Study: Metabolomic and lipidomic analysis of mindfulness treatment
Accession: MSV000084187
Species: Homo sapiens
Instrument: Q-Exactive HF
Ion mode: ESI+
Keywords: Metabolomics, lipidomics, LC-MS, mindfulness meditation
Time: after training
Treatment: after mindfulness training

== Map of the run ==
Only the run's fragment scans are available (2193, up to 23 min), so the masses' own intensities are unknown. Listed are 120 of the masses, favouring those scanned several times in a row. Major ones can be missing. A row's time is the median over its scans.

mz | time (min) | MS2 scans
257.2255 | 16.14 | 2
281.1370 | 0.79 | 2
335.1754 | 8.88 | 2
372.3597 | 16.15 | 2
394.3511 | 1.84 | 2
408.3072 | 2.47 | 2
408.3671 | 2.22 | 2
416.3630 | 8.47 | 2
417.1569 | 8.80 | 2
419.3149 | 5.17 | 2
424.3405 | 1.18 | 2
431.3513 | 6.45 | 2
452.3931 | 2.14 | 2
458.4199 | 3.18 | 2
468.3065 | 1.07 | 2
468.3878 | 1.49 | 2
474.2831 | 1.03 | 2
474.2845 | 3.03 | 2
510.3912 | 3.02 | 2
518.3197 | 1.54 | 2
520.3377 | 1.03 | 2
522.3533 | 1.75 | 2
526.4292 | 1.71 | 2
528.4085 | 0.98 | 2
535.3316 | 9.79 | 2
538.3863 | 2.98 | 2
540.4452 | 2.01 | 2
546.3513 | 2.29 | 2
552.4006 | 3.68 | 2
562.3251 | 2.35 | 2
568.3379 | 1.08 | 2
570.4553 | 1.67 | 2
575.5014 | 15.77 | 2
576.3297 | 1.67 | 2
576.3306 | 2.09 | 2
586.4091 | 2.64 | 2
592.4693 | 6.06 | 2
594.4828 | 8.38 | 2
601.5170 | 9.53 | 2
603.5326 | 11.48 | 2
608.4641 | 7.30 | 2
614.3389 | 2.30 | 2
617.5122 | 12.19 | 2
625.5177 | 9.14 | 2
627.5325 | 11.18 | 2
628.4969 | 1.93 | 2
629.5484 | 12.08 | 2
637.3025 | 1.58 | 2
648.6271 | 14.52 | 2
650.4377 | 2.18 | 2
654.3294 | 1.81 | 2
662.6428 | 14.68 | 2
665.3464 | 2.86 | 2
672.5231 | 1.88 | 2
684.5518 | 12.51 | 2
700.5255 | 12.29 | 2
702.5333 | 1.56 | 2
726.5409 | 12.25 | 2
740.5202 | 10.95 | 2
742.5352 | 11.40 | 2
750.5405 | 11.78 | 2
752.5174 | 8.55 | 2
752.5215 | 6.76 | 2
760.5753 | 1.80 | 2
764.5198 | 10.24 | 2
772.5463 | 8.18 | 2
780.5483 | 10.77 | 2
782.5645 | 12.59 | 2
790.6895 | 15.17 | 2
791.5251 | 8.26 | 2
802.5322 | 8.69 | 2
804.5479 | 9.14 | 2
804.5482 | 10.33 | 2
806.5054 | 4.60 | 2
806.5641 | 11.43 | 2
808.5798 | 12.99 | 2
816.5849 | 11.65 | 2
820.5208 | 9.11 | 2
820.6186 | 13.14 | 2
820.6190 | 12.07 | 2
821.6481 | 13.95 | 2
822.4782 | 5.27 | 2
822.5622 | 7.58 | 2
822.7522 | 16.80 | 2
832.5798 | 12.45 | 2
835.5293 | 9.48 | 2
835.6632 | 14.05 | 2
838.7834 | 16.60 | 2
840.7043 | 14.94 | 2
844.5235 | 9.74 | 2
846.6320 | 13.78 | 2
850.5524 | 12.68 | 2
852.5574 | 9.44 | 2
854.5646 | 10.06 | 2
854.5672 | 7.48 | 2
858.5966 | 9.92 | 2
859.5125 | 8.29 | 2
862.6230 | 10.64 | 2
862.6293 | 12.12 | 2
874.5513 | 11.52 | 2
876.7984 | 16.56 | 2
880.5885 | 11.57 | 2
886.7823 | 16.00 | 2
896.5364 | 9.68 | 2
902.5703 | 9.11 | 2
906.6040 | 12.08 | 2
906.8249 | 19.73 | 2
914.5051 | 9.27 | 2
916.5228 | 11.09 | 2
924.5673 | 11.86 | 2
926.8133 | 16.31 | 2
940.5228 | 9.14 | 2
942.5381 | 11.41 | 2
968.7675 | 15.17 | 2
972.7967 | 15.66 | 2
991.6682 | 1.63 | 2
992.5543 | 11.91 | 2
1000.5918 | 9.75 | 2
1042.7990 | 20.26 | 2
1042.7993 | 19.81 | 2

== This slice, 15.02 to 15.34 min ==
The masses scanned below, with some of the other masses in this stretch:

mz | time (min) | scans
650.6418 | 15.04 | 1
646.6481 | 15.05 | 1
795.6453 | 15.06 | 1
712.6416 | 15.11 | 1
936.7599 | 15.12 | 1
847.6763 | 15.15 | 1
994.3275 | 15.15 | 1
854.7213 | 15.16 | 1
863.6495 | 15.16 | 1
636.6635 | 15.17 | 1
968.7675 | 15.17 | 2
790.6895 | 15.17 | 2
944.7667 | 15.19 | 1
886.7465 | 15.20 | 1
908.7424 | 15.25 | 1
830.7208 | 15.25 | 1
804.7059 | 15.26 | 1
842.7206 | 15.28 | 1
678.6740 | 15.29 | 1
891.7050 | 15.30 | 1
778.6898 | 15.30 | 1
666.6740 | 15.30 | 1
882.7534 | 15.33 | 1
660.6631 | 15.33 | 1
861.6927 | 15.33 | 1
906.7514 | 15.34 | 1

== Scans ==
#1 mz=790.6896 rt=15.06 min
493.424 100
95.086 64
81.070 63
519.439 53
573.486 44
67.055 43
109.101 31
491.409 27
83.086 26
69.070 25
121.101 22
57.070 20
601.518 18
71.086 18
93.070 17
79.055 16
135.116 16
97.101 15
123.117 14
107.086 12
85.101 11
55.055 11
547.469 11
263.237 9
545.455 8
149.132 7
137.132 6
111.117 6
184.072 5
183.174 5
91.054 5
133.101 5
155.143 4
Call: triacylglycerol; TG 46:3; C49H88O6; [M+NH4]+. Only the total of carbons and double bonds is known.
Annotated peaks: m/z 55.055 C4H7+; m/z 57.070 C4H9+; m/z 67.055 C5H7+; m/z 69.070 C5H9+; m/z 71.086 C5H11+; m/z 79.055 C6H7+; m/z 81.070 C6H9+; m/z 83.086 C6H11+; m/z 85.101 C6H13+; m/z 91.054 C7H7+; m/z 93.070 C7H9+; m/z 95.086 C7H11+; m/z 97.101 C7H13+; m/z 107.086 C8H11+; m/z 109.101 C8H13+; m/z 111.117 C8H15+; m/z 121.101 C9H13+; m/z 123.117 C9H15+; m/z 133.101 C10H13+; m/z 135.116 C10H15+; m/z 137.132 C10H17+; m/z 149.132 C11H17+; m/z 155.143 C10H19O+; m/z 183.174 C12H23O+; m/z 263.237 C18H31O+; m/z 491.409 C31H55O4+; m/z 493.424 C31H57O4+; m/z 519.439 C33H59O4+; m/z 545.455 C35H61O4+; m/z 573.486 C37H65O4+; m/z 601.518 C39H69O4+

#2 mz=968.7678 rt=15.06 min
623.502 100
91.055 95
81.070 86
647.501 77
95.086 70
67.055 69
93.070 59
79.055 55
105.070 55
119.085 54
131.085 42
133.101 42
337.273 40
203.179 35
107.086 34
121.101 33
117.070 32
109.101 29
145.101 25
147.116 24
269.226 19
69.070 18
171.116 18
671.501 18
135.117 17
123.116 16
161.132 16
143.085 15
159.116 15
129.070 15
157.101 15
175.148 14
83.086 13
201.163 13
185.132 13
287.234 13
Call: Level 3: TG 60:12 | C63H98O6 | [M+NH4]+. Only the total of carbons and double bonds is known.
Annotated peaks: m/z 67.055 C5H7+; m/z 69.070 C5H9+; m/z 79.055 C6H7+; m/z 81.070 C6H9+; m/z 83.086 C6H11+; m/z 91.055 C7H7+; m/z 93.070 C7H9+; m/z 95.086 C7H11+; m/z 105.070 C8H9+; m/z 107.086 C8H11+; m/z 109.101 C8H13+; m/z 117.070 C9H9+; m/z 119.085 C9H11+; m/z 121.101 C9H13+; m/z 123.116 C9H15+; m/z 129.070 C10H9+; m/z 131.085 C10H11+; m/z 133.101 C10H13+; m/z 135.117 C10H15+; m/z 143.085 C11H11+; m/z 145.101 C11H13+; m/z 147.116 C11H15+; m/z 157.101 C12H13+; m/z 159.116 C12H15+; m/z 161.132 C12H17+; m/z 171.116 C13H15+; m/z 175.148 C13H19+; m/z 201.163 C15H21+; m/z 203.179 C15H23+; m/z 269.226 C20H29+; m/z 337.273 C21H37O3+; m/z 623.502 C41H67O4+; m/z 647.501 C43H67O4+; m/z 671.501 C45H67O4+

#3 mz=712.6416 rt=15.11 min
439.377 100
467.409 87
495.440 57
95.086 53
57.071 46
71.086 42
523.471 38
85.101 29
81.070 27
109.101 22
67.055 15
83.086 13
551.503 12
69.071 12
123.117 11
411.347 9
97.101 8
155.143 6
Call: [M+NH4]+ of TG 40:0, C43H82O6 (rule-based lipid annotation). Only the total of carbons and double bonds is known.
Annotated peaks: m/z 57.071 C4H9+; m/z 67.055 C5H7+; m/z 69.071 C5H9+; m/z 71.086 C5H11+; m/z 81.070 C6H9+; m/z 83.086 C6H11+; m/z 85.101 C6H13+; m/z 95.086 C7H11+; m/z 97.101 C7H13+; m/z 109.101 C8H13+; m/z 123.117 C9H15+; m/z 155.143 C10H19O+; m/z 411.347 C25H47O4+; m/z 439.377 C27H51O4+; m/z 467.409 C29H55O4+; m/z 495.440 C31H59O4+; m/z 523.471 C33H63O4+; m/z 551.503 C35H67O4+

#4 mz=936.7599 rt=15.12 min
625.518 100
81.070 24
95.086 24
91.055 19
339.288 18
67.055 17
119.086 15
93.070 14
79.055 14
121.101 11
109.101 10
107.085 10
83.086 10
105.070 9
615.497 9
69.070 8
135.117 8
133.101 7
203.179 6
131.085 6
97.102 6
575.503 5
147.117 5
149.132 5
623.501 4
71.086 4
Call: Best formula C59H98O7 as [M+NH4]+; not identified further.
Annotated peaks: m/z 67.055 C5H7+; m/z 69.070 C5H9+; m/z 71.086 C5H11+; m/z 79.055 C6H7+; m/z 81.070 C6H9+; m/z 83.086 C6H11+; m/z 91.055 C7H7+; m/z 93.070 C7H9+; m/z 95.086 C7H11+; m/z 97.102 C7H13+; m/z 105.070 C8H9+; m/z 107.085 C8H11+; m/z 109.101 C8H13+; m/z 119.086 C9H11+; m/z 121.101 C9H13+; m/z 131.085 C10H11+; m/z 133.101 C10H13+; m/z 135.117 C10H15+; m/z 147.117 C11H15+; m/z 149.132 C11H17+; m/z 203.179 C15H23+; m/z 339.288 C21H39O3+; m/z 575.503 C37H67O4+; m/z 615.497 C39H67O5+; m/z 625.518 C41H69O4+

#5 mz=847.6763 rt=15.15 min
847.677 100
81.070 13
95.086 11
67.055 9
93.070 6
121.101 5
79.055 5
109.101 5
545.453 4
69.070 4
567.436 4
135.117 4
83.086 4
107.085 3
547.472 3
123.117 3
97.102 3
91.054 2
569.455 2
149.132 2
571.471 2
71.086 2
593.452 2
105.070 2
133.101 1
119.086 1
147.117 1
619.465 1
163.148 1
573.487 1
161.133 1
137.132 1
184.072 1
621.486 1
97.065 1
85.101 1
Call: Ion formula probably C53H92NaO6+.
Annotated peaks: m/z 67.055 C5H7+; m/z 69.070 C5H9+; m/z 71.086 C5H11+; m/z 79.055 C6H7+; m/z 81.070 C6H9+; m/z 83.086 C6H11+; m/z 85.101 C6H13+; m/z 91.054 C7H7+; m/z 93.070 C7H9+; m/z 95.086 C7H11+; m/z 97.065 C6H9O+; m/z 97.102 C7H13+; m/z 105.070 C8H9+; m/z 107.085 C8H11+; m/z 109.101 C8H13+; m/z 119.086 C9H11+; m/z 121.101 C9H13+; m/z 123.117 C9H15+; m/z 133.101 C10H13+; m/z 135.117 C10H15+; m/z 137.132 C10H17+; m/z 147.117 C11H15+; m/z 149.132 C11H17+; m/z 161.133 C12H17+; m/z 163.148 C12H19+; m/z 545.453 C33H62NaO4+; m/z 847.677 C53H92NaO6+ precursor

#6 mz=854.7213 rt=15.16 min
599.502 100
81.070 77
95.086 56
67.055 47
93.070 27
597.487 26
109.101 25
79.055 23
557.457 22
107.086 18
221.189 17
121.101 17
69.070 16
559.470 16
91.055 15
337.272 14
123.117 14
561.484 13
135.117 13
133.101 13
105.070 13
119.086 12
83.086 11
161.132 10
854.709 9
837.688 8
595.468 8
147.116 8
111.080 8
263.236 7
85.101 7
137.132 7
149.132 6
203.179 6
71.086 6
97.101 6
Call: triacylglycerol; TG 51:6; C54H92O6; [M+NH4]+. Only the total of carbons and double bonds is known.
Annotated peaks: m/z 67.055 C5H7+; m/z 69.070 C5H9+; m/z 71.086 C5H11+; m/z 79.055 C6H7+; m/z 81.070 C6H9+; m/z 83.086 C6H11+; m/z 85.101 C6H13+; m/z 91.055 C7H7+; m/z 93.070 C7H9+; m/z 95.086 C7H11+; m/z 97.101 C7H13+; m/z 105.070 C8H9+; m/z 107.086 C8H11+; m/z 109.101 C8H13+; m/z 111.080 C7H11O+; m/z 119.086 C9H11+; m/z 121.101 C9H13+; m/z 123.117 C9H15+; m/z 133.101 C10H13+; m/z 135.117 C10H15+; m/z 137.132 C10H17+; m/z 147.116 C11H15+; m/z 149.132 C11H17+; m/z 161.132 C12H17+; m/z 203.179 C15H23+; m/z 557.457 C36H61O4+; m/z 597.487 C39H65O4+; m/z 599.502 C39H67O4+

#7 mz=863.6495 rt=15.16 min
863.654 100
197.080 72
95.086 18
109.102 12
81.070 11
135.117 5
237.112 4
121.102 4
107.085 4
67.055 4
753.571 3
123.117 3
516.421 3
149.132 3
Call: Ion formula probably C53H92KO6+.
Annotated peaks: m/z 67.055 C5H7+; m/z 81.070 C6H9+; m/z 95.086 C7H11+; m/z 107.085 C8H11+; m/z 109.102 C8H13+; m/z 121.102 C9H13+; m/z 123.117 C9H15+; m/z 135.117 C10H15+; m/z 149.132 C11H17+; m/z 197.080 C10H13O4+; m/z 237.112 C13H17O4+; m/z 863.654 C53H92KO6+ precursor

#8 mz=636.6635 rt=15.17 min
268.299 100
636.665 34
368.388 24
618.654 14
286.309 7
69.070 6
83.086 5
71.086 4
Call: [M+H]+ of C42H85NO2; a weak lead is N-[(2S,3R)-3-hydroxyoctadecan-2-yl]tetracosanamide, CCCCCCCCCCCCCCCCCCCCCCCC(=O)NC(C)C(O)CCCCCCCCCCCCCCC or something close to it.
Annotated peaks: m/z 69.070 C5H9+; m/z 71.086 C5H11+; m/z 83.086 C6H11+; m/z 268.299 C18H38N+; m/z 368.388 C24H50NO+; m/z 618.654 C42H84NO+ (loss of H2O); m/z 636.665 C42H86NO2+ precursor

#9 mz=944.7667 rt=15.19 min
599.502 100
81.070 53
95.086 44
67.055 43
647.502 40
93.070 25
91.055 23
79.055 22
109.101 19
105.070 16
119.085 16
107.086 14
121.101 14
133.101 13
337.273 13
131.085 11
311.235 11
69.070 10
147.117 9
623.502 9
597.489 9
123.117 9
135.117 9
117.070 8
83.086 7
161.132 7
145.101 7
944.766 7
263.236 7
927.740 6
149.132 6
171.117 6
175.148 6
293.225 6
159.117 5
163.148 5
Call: Lipid: TG 58:10 (C61H98O6, [M+NH4]+). Sum composition; the individual chains are not resolved.
Annotated peaks: m/z 67.055 C5H7+; m/z 69.070 C5H9+; m/z 79.055 C6H7+; m/z 81.070 C6H9+; m/z 83.086 C6H11+; m/z 91.055 C7H7+; m/z 93.070 C7H9+; m/z 95.086 C7H11+; m/z 105.070 C8H9+; m/z 107.086 C8H11+; m/z 109.101 C8H13+; m/z 117.070 C9H9+; m/z 119.085 C9H11+; m/z 121.101 C9H13+; m/z 123.117 C9H15+; m/z 131.085 C10H11+; m/z 133.101 C10H13+; m/z 135.117 C10H15+; m/z 145.101 C11H13+; m/z 147.117 C11H15+; m/z 149.132 C11H17+; m/z 159.117 C12H15+; m/z 161.132 C12H17+; m/z 163.148 C12H19+; m/z 171.117 C13H15+; m/z 175.148 C13H19+; m/z 293.225 C22H29+; m/z 337.273 C21H37O3+; m/z 597.489 C39H65O4+; m/z 599.502 C39H67O4+; m/z 623.502 C41H67O4+; m/z 647.502 C43H67O4+; m/z 944.766 C61H102NO6+ precursor

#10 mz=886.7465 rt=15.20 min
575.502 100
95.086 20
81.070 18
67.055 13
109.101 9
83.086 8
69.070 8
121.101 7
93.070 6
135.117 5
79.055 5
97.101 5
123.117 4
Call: Ion C55H100NO7+, likely [M+NH4]+ of C55H96O7; structure open. Likely class: Glycerolipids.
Annotated peaks: m/z 67.055 C5H7+; m/z 69.070 C5H9+; m/z 79.055 C6H7+; m/z 81.070 C6H9+; m/z 83.086 C6H11+; m/z 93.070 C7H9+; m/z 95.086 C7H11+; m/z 97.101 C7H13+; m/z 109.101 C8H13+; m/z 121.101 C9H13+; m/z 123.117 C9H15+; m/z 135.117 C10H15+; m/z 575.502 C37H67O4+

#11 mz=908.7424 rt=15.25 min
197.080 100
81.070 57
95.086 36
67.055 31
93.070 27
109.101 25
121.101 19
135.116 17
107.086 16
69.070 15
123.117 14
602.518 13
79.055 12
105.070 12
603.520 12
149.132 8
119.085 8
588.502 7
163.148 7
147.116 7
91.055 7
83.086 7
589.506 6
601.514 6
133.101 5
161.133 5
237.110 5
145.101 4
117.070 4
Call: Small ions: 163.148 C12H19+, 161.133 C12H17+, 135.116 C10H15+, 133.101 C10H13+, 123.117 C9H15+, 121.101 C9H13+, 119.085 C9H11+, 109.101 C8H13+, 107.086 C8H11+, 105.070 C8H9+, 95.086 C7H11+, 93.070 C7H9+, 91.055 C7H7+, 83.086 C6H11+, 81.070 C6H9+, 79.055 C6H7+, 69.070 C5H9+, 67.055 C5H7+.

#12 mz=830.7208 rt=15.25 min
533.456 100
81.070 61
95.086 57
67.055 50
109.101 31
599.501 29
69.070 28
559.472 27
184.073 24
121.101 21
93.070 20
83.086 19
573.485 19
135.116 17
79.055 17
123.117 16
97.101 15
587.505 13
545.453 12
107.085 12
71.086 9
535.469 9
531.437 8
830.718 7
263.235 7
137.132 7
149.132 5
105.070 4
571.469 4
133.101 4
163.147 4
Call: triacylglycerol; TG 49:4; C52H92O6; [M+NH4]+. Only the total of carbons and double bonds is known.
Annotated peaks: m/z 67.055 C5H7+; m/z 69.070 C5H9+; m/z 71.086 C5H11+; m/z 79.055 C6H7+; m/z 81.070 C6H9+; m/z 83.086 C6H11+; m/z 93.070 C7H9+; m/z 95.086 C7H11+; m/z 97.101 C7H13+; m/z 105.070 C8H9+; m/z 107.085 C8H11+; m/z 109.101 C8H13+; m/z 121.101 C9H13+; m/z 123.117 C9H15+; m/z 133.101 C10H13+; m/z 135.116 C10H15+; m/z 137.132 C10H17+; m/z 149.132 C11H17+; m/z 533.456 C34H61O4+; m/z 559.472 C36H63O4+; m/z 587.505 C38H67O4+; m/z 830.718 C52H96NO6+ precursor

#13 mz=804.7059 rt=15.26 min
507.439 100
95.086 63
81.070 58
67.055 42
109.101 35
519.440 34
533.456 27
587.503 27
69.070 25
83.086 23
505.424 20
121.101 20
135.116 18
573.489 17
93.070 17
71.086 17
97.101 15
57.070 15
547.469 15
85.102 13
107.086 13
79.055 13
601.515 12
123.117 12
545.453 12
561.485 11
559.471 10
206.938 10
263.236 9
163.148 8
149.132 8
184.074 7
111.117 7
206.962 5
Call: triacylglycerol; TG 47:3; C50H90O6; [M+NH4]+. Only the total of carbons and double bonds is known.
Annotated peaks: m/z 57.070 C4H9+; m/z 67.055 C5H7+; m/z 69.070 C5H9+; m/z 71.086 C5H11+; m/z 79.055 C6H7+; m/z 81.070 C6H9+; m/z 83.086 C6H11+; m/z 85.102 C6H13+; m/z 93.070 C7H9+; m/z 95.086 C7H11+; m/z 97.101 C7H13+; m/z 107.086 C8H11+; m/z 109.101 C8H13+; m/z 111.117 C8H15+; m/z 121.101 C9H13+; m/z 123.117 C9H15+; m/z 135.116 C10H15+; m/z 149.132 C11H17+; m/z 163.148 C12H19+; m/z 263.236 C18H31O+; m/z 505.424 C32H57O4+; m/z 507.439 C32H59O4+; m/z 519.440 C33H59O4+; m/z 533.456 C34H61O4+; m/z 559.471 C36H63O4+; m/z 573.489 C37H65O4+; m/z 587.503 C38H67O4+

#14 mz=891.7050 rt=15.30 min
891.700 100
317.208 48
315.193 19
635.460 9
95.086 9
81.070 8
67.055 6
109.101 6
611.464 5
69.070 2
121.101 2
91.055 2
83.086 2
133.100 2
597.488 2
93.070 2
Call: Small ions: 109.101 C8H13+, 95.086 C7H11+, 81.070 C6H9+, 67.055 C5H7+.

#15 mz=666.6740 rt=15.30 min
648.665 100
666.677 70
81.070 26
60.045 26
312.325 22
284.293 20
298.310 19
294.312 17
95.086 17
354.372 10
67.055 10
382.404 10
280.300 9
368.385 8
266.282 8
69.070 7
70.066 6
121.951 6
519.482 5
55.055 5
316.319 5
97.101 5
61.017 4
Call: Ion C43H88NO3+, likely [M+H]+ of C43H87NO3; structure open. Likely class: Sphingolipids.
Annotated peaks: m/z 55.055 C4H7+; m/z 60.045 C2H6NO+; m/z 67.055 C5H7+; m/z 69.070 C5H9+; m/z 70.066 C4H8N+; m/z 81.070 C6H9+; m/z 95.086 C7H11+; m/z 97.101 C7H13+; m/z 280.300 C19H38N+; m/z 298.310 C19H40NO+; m/z 312.325 C20H42NO+; m/z 354.372 C23H48NO+; m/z 382.404 C25H52NO+; m/z 648.665 C43H86NO2+ (loss of H2O); m/z 666.677 C43H88NO3+ precursor

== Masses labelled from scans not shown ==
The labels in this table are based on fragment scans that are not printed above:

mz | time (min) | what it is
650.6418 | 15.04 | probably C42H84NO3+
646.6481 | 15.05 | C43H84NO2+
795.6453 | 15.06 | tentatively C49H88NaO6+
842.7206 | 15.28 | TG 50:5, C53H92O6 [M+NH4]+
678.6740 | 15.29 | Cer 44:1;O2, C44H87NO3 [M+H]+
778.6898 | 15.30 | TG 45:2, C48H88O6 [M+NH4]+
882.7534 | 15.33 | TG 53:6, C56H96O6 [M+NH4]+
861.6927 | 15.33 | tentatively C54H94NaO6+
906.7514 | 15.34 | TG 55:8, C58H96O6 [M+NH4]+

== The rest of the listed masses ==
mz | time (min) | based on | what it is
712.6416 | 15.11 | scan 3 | TG 40:0, C43H82O6 [M+NH4]+
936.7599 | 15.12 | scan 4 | probably C59H98O7 [M+NH4]+
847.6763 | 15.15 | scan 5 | tentatively C53H92NaO6+
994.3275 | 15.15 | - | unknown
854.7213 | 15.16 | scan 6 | TG 51:6, C54H92O6 [M+NH4]+
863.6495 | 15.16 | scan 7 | tentatively C53H92KO6+
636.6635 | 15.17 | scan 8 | tentatively N-[(2S,3R)-3-hydroxyoctadecan-2-yl]tetracosanamide or an isomer, C42H85NO2 [M+H]+
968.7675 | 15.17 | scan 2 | TG 60:12, C63H98O6 [M+NH4]+
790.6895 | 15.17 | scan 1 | TG 46:3, C49H88O6 [M+NH4]+
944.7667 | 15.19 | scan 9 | TG 58:10, C61H98O6 [M+NH4]+
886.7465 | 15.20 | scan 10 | probably C55H96O7 [M+NH4]+
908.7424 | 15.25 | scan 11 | unknown
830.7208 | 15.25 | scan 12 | TG 49:4, C52H92O6 [M+NH4]+
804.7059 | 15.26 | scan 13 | TG 47:3, C50H90O6 [M+NH4]+
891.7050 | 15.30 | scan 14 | unknown
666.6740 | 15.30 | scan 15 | probably C43H87NO3 [M+H]+
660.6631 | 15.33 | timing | probably [M+H-H2O]+ of the molecule that gives 678.6740 (Cer 44:1;O2)

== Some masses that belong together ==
- At 15.29 min, 2 masses probably come from one molecule, Cer 44:1;O2 (C44H87NO3): 678.6740 [M+H]+ and 660.6631 [M+H-H2O]+.